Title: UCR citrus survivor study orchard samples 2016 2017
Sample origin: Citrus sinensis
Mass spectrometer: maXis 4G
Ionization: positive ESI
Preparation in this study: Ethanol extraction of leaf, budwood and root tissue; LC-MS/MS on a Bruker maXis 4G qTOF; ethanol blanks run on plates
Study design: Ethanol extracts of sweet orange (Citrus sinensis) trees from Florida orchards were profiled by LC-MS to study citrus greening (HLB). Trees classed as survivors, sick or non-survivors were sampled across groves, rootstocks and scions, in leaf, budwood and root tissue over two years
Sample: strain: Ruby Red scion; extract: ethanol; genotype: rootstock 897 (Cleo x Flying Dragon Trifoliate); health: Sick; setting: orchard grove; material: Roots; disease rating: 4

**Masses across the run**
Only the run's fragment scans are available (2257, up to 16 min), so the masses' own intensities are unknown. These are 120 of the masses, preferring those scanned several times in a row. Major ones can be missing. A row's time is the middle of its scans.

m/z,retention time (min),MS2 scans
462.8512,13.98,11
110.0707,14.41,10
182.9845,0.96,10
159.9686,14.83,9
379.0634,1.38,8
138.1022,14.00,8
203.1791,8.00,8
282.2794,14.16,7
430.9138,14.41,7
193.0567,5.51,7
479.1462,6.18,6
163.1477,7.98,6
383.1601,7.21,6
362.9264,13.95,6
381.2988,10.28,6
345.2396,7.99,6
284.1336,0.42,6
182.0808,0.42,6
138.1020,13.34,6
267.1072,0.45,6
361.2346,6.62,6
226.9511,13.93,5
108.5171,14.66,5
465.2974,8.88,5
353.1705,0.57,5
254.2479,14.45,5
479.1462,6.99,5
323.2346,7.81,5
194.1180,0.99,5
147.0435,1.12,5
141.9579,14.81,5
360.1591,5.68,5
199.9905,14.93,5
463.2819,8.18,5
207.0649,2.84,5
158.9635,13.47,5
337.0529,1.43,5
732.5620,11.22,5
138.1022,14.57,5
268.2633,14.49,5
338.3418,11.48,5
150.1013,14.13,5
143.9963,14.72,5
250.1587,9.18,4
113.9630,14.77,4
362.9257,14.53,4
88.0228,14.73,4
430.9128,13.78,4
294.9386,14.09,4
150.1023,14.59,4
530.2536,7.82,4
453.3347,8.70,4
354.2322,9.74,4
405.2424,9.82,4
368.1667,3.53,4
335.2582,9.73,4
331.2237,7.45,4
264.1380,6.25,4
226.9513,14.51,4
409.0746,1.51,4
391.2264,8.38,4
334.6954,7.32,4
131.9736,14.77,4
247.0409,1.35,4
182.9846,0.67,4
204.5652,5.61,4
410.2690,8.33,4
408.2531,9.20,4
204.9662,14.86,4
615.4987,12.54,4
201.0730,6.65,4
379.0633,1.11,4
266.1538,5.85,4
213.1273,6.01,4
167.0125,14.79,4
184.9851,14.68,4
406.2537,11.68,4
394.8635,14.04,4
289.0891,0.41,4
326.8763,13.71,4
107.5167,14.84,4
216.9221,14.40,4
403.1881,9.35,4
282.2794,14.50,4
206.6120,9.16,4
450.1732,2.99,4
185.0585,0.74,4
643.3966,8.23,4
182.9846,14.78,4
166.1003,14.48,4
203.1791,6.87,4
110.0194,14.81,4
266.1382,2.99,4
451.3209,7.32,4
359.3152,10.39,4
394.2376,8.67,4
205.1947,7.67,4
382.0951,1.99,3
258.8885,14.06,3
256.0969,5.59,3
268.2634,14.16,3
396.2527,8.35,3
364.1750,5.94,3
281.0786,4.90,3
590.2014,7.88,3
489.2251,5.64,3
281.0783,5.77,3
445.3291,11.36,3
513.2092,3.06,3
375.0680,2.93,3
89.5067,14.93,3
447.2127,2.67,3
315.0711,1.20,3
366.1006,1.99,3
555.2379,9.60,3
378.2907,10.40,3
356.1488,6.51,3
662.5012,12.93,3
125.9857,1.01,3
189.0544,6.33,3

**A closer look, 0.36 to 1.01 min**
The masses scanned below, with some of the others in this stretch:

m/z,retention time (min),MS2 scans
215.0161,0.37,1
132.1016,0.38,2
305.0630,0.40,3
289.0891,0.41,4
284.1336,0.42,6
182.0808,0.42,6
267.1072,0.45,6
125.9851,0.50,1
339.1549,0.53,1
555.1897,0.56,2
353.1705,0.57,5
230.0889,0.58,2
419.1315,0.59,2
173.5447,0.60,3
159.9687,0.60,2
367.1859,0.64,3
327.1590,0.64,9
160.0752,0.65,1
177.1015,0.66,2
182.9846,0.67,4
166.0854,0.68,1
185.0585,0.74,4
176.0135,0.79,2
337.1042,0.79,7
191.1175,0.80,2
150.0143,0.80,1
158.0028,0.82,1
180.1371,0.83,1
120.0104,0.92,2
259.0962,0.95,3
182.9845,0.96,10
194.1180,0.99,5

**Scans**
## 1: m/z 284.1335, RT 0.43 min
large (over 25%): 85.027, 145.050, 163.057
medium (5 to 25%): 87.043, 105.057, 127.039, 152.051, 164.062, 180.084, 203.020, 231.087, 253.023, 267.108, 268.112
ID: C10H22NO8+; most likely C10H18O8 as [M+NH4]+. No structure assigned. Confidence 0.94.
Assigned peaks: m/z 267.108 C10H19O8+ (NH3 lost) | m/z 231.087 C10H15O6+ (2 H2O + NH3 lost) | m/z 145.050 C6H9O4+ | m/z 127.039 C6H7O3+ | m/z 87.043 C4H7O2+ | m/z 85.027 C4H5O2+

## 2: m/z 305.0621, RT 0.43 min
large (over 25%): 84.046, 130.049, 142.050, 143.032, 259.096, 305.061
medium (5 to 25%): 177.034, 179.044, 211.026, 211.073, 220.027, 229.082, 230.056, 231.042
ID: Elutes with scan 1, and the two masses fit one molecule, C10H18O8, as [M+NH4]+ there and [M+K]+ here. That would make the ion C10H18KO8+.

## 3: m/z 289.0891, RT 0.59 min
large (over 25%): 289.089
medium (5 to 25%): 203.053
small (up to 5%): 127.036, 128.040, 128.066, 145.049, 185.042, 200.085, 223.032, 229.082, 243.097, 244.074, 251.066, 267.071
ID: Elutes with scan 1, and the two masses fit one molecule, C10H18O8, as [M+NH4]+ there and [M+Na]+ here. So this ion is probably C10H18NaO8+.
Chance of each structure for C10H18O8 [M+Na]+: CC(C)(OC1OC(CO)C(O)C(O)C1O)C(=O)O (46%) | CC(C)(O)C(=O)OC1OC(CO)C(O)C(O)C1O (in silico) (4%) | other (50%)
Assigned peaks: m/z 289.089 precursor | m/z 185.042 C6H10NaO5+ | m/z 145.049 C6H9O4+ | m/z 127.036 C4H8NaO3+

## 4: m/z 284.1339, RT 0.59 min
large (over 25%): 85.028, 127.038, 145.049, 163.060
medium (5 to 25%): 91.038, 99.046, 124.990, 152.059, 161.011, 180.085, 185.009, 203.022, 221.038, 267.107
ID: C10H22NO8+; most likely C10H18O8 as [M+NH4]+. No structure assigned. Confidence 0.96.
Assigned peaks: m/z 267.107 C10H19O8+ (NH3 lost) | m/z 180.085 C6H14NO5+ | m/z 163.060 C6H11O5+ | m/z 145.049 C6H9O4+ | m/z 127.038 C6H7O3+ | m/z 91.038 C3H7O3+ | m/z 85.028 C4H5O2+

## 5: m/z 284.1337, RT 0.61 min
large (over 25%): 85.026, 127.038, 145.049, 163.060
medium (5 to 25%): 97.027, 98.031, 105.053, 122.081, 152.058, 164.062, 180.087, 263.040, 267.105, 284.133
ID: C10H22NO8+; most likely C10H18O8 as [M+NH4]+. No structure assigned. Confidence 0.97.
Assigned peaks: m/z 284.133 precursor | m/z 267.105 C10H19O8+ (NH3 lost) | m/z 180.087 C6H14NO5+ | m/z 163.060 C6H11O5+ | m/z 145.049 C6H9O4+ | m/z 127.038 C6H7O3+ | m/z 105.053 C4H9O3+ | m/z 97.027 C5H5O2+

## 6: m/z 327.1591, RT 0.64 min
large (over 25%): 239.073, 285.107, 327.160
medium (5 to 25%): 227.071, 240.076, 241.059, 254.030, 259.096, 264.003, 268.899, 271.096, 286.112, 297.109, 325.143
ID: C20H23O4+; most likely C20H22O4 as [M+H]+. No structure assigned.

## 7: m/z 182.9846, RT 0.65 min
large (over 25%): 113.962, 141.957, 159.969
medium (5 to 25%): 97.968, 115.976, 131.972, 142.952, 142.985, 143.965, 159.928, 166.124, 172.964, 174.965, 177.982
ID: Likely inorganic or metal-containing ion. Confidence 0.80.

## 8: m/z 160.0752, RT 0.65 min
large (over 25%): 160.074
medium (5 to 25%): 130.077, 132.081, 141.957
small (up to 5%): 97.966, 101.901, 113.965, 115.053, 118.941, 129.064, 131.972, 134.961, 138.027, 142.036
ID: C10H10NO+; most likely C10H9NO as [M+H]+. No structure assigned.

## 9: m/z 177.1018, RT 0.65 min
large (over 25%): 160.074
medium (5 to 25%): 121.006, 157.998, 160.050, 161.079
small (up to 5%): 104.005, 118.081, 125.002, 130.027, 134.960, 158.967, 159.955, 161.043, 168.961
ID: Appears at about the same time as scan 8, and together they fit one molecule, C10H9NO, as [M+H]+ there and [M+NH4]+ here. So this ion is probably C10H13N2O+.
Assigned peaks: m/z 160.074 C10H10NO+ (NH3 lost)

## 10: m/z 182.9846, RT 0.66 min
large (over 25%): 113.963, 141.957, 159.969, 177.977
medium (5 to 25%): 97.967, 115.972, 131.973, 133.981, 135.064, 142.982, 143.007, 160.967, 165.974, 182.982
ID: Likely inorganic or metal-containing ion. Confidence 0.80.

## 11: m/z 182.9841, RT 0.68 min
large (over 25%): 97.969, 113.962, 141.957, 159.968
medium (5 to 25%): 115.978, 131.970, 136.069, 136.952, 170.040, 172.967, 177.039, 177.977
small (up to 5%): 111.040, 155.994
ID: Likely inorganic or metal-containing ion. Confidence 0.80.

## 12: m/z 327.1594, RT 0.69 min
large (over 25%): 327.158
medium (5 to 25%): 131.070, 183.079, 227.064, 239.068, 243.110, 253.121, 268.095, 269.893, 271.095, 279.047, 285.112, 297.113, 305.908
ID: The ion is C20H23O4+.

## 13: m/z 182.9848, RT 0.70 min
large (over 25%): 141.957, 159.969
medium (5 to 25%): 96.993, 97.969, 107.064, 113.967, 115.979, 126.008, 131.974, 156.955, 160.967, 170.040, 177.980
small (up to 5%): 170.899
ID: Likely inorganic or metal-containing ion. Confidence 0.80.

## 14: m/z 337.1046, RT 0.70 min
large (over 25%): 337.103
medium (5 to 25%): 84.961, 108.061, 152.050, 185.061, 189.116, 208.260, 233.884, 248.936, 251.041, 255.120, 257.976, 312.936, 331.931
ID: Tentative composition C18H18NaO5+. Another ion of the same compound would help confirm this.

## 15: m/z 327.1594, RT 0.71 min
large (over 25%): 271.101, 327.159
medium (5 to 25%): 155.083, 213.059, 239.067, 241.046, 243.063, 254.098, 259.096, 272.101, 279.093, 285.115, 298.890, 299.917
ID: Tentative composition C20H23O4+.

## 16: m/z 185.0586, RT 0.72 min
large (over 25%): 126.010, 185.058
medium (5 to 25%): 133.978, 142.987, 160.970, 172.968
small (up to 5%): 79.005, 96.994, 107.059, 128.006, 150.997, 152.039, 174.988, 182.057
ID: Tentative composition C7H10ClN4+. Confidence 0.60.
Assigned peaks: m/z 185.058 precursor | m/z 126.010 C6H5ClN+ (CH5N3 lost) | m/z 107.059 C6H7N2+ (CH3ClN2 lost)

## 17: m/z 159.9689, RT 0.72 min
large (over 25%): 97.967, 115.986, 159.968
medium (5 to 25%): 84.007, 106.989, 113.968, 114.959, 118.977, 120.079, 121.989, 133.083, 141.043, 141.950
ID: Likely inorganic or metal-containing ion. A better scan would help confirm this. Confidence 0.73.

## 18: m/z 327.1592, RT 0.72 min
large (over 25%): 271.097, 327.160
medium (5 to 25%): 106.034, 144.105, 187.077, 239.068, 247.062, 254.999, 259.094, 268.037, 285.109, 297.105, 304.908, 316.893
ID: C20H23O4+; most likely C20H22O4 as [M+H]+. No structure assigned.

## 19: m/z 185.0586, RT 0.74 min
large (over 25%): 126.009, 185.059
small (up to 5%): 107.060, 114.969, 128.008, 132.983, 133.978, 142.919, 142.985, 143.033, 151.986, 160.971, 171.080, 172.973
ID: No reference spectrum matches. Tentative formulas, best first: C12H9O2+ 0.17.

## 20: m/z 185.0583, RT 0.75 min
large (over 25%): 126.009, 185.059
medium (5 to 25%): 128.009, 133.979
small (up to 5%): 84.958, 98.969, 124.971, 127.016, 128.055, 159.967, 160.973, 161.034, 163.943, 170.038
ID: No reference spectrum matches. Tentative formulas, best first: C12H9O2+ 0.09.

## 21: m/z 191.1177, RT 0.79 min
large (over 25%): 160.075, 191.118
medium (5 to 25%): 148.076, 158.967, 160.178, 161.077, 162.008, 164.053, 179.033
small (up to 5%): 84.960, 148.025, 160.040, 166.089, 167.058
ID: C11H15N2O+; most likely C11H14N2O as [M+H]+. No structure assigned. Confidence 0.93. Likely class: Indoles and derivatives. A better scan would help confirm this.
Chance of each structure for C11H14N2O [M+H]+: N-Methylserotonin, CNCCc1c[nH]c2ccc(O)cc12 (22%) | Norpsilocin, CNCCc1c[nH]c2cccc(O)c12 (6%) | alline, CN1CCC2(O)c3ccccc3NC12 (4%) | other (68%)
Assigned peaks: m/z 191.118 precursor | m/z 160.075 C10H10NO+ (CH5N lost) | m/z 148.076 C9H10NO+ (C2H5N lost)

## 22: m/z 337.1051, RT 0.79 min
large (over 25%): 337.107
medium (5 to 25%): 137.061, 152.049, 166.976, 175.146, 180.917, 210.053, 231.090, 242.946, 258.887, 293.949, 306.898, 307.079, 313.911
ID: Tentative composition C18H18NaO5+. Another ion of the same compound would help confirm this.

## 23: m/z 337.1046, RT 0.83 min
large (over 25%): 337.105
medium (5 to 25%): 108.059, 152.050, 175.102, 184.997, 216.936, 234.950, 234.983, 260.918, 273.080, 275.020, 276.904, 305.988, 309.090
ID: Tentative composition C18H18NaO5+. A better scan would help confirm this.

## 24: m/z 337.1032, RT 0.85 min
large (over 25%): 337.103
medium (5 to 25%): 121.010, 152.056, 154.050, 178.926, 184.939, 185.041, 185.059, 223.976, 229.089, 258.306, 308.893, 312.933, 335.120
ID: Tentative composition C18H18NaO5+. A better scan would help confirm this.

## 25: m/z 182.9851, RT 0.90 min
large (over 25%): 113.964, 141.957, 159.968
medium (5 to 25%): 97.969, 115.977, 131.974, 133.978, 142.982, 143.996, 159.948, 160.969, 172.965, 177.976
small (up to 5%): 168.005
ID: Likely inorganic or metal-containing ion. Confidence 0.80.

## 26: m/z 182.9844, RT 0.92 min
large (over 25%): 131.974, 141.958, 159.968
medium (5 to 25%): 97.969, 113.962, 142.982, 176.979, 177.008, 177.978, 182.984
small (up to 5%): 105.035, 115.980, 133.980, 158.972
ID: Likely inorganic or metal-containing ion. Confidence 0.80.

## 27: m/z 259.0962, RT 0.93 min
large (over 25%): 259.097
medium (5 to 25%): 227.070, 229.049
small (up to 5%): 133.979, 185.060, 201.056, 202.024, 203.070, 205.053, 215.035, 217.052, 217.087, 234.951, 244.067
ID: The ion is C15H15O4+. Confidence 0.92.
Assigned peaks: m/z 259.097 precursor | m/z 229.049 C13H9O4+ (C2H6 lost) | m/z 227.070 C14H11O3+ (CH4O lost) | m/z 215.035 C12H7O4+ (C3H8 lost) | m/z 203.070 C12H11O3+ (C3H4O lost) | m/z 201.056 C12H9O3+ (C3H6O lost) | m/z 185.060 C12H9O2+ (C3H6O2 lost)

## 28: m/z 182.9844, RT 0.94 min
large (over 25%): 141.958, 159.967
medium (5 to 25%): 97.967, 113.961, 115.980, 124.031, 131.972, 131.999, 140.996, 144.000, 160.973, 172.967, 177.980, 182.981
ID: Likely inorganic or metal-containing ion. Confidence 0.80.

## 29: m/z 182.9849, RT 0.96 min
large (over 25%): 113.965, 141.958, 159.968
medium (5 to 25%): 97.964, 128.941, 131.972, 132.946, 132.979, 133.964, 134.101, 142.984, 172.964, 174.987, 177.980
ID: Likely inorganic or metal-containing ion. Confidence 0.80.

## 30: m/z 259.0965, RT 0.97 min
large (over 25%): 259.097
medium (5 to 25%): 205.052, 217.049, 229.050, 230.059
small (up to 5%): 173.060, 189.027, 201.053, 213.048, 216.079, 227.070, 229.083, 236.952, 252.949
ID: The ion is C15H15O4+.

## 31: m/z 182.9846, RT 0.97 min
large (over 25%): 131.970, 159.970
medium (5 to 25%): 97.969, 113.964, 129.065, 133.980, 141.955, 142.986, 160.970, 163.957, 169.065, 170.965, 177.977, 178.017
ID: Likely inorganic or metal-containing ion. Confidence 0.80.

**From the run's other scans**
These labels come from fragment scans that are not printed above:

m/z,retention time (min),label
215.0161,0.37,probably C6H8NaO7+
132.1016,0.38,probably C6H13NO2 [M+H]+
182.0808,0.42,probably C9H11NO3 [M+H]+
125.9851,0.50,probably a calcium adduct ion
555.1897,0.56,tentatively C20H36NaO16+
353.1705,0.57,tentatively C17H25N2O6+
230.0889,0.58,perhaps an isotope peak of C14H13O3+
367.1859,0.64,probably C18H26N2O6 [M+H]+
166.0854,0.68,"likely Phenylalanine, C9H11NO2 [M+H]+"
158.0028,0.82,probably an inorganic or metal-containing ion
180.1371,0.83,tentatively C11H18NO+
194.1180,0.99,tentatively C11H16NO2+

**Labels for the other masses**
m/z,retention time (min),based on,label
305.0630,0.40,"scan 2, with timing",probably [M+K]+ of the molecule that gives 284.1336 (C10H18O8)
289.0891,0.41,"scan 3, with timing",probably [M+Na]+ of the molecule that gives 284.1336 (C10H18O8)
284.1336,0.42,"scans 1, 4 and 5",probably C10H18O8 [M+NH4]+
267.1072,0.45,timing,probably [M+H]+ of the molecule that gives 284.1336 (C10H18O8)
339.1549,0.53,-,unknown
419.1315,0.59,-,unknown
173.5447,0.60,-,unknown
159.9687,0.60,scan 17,probably an inorganic or metal-containing ion
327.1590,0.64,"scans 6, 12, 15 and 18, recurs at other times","probably C20H22O4 [M+H]+ (perhaps background, or a peak's tail)"
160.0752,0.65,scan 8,probably C10H9NO [M+H]+
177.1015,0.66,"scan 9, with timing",probably [M+NH4]+ of the molecule that gives 160.0752 (C10H9NO)
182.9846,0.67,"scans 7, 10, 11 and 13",probably an inorganic or metal-containing ion
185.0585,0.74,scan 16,tentatively C7H10ClN4+
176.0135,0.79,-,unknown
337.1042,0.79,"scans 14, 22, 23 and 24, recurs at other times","tentatively C18H18NaO5+ (perhaps background, or a peak's tail)"
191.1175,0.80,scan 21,probably C11H14N2O [M+H]+
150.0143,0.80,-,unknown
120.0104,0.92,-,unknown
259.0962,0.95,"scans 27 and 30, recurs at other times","C15H15O4+ (perhaps background, or a peak's tail)"
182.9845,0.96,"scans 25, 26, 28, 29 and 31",probably an inorganic or metal-containing ion

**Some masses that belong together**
- At 0.42 min, 4 masses probably come from one molecule, C10H18O8: 284.1336 [M+NH4]+, 267.1072 [M+H]+, 289.0891 [M+Na]+ and 305.0630 [M+K]+.
- At 0.65 min, 2 masses probably come from one molecule, C10H9NO: 160.0752 [M+H]+ and 177.1015 [M+NH4]+.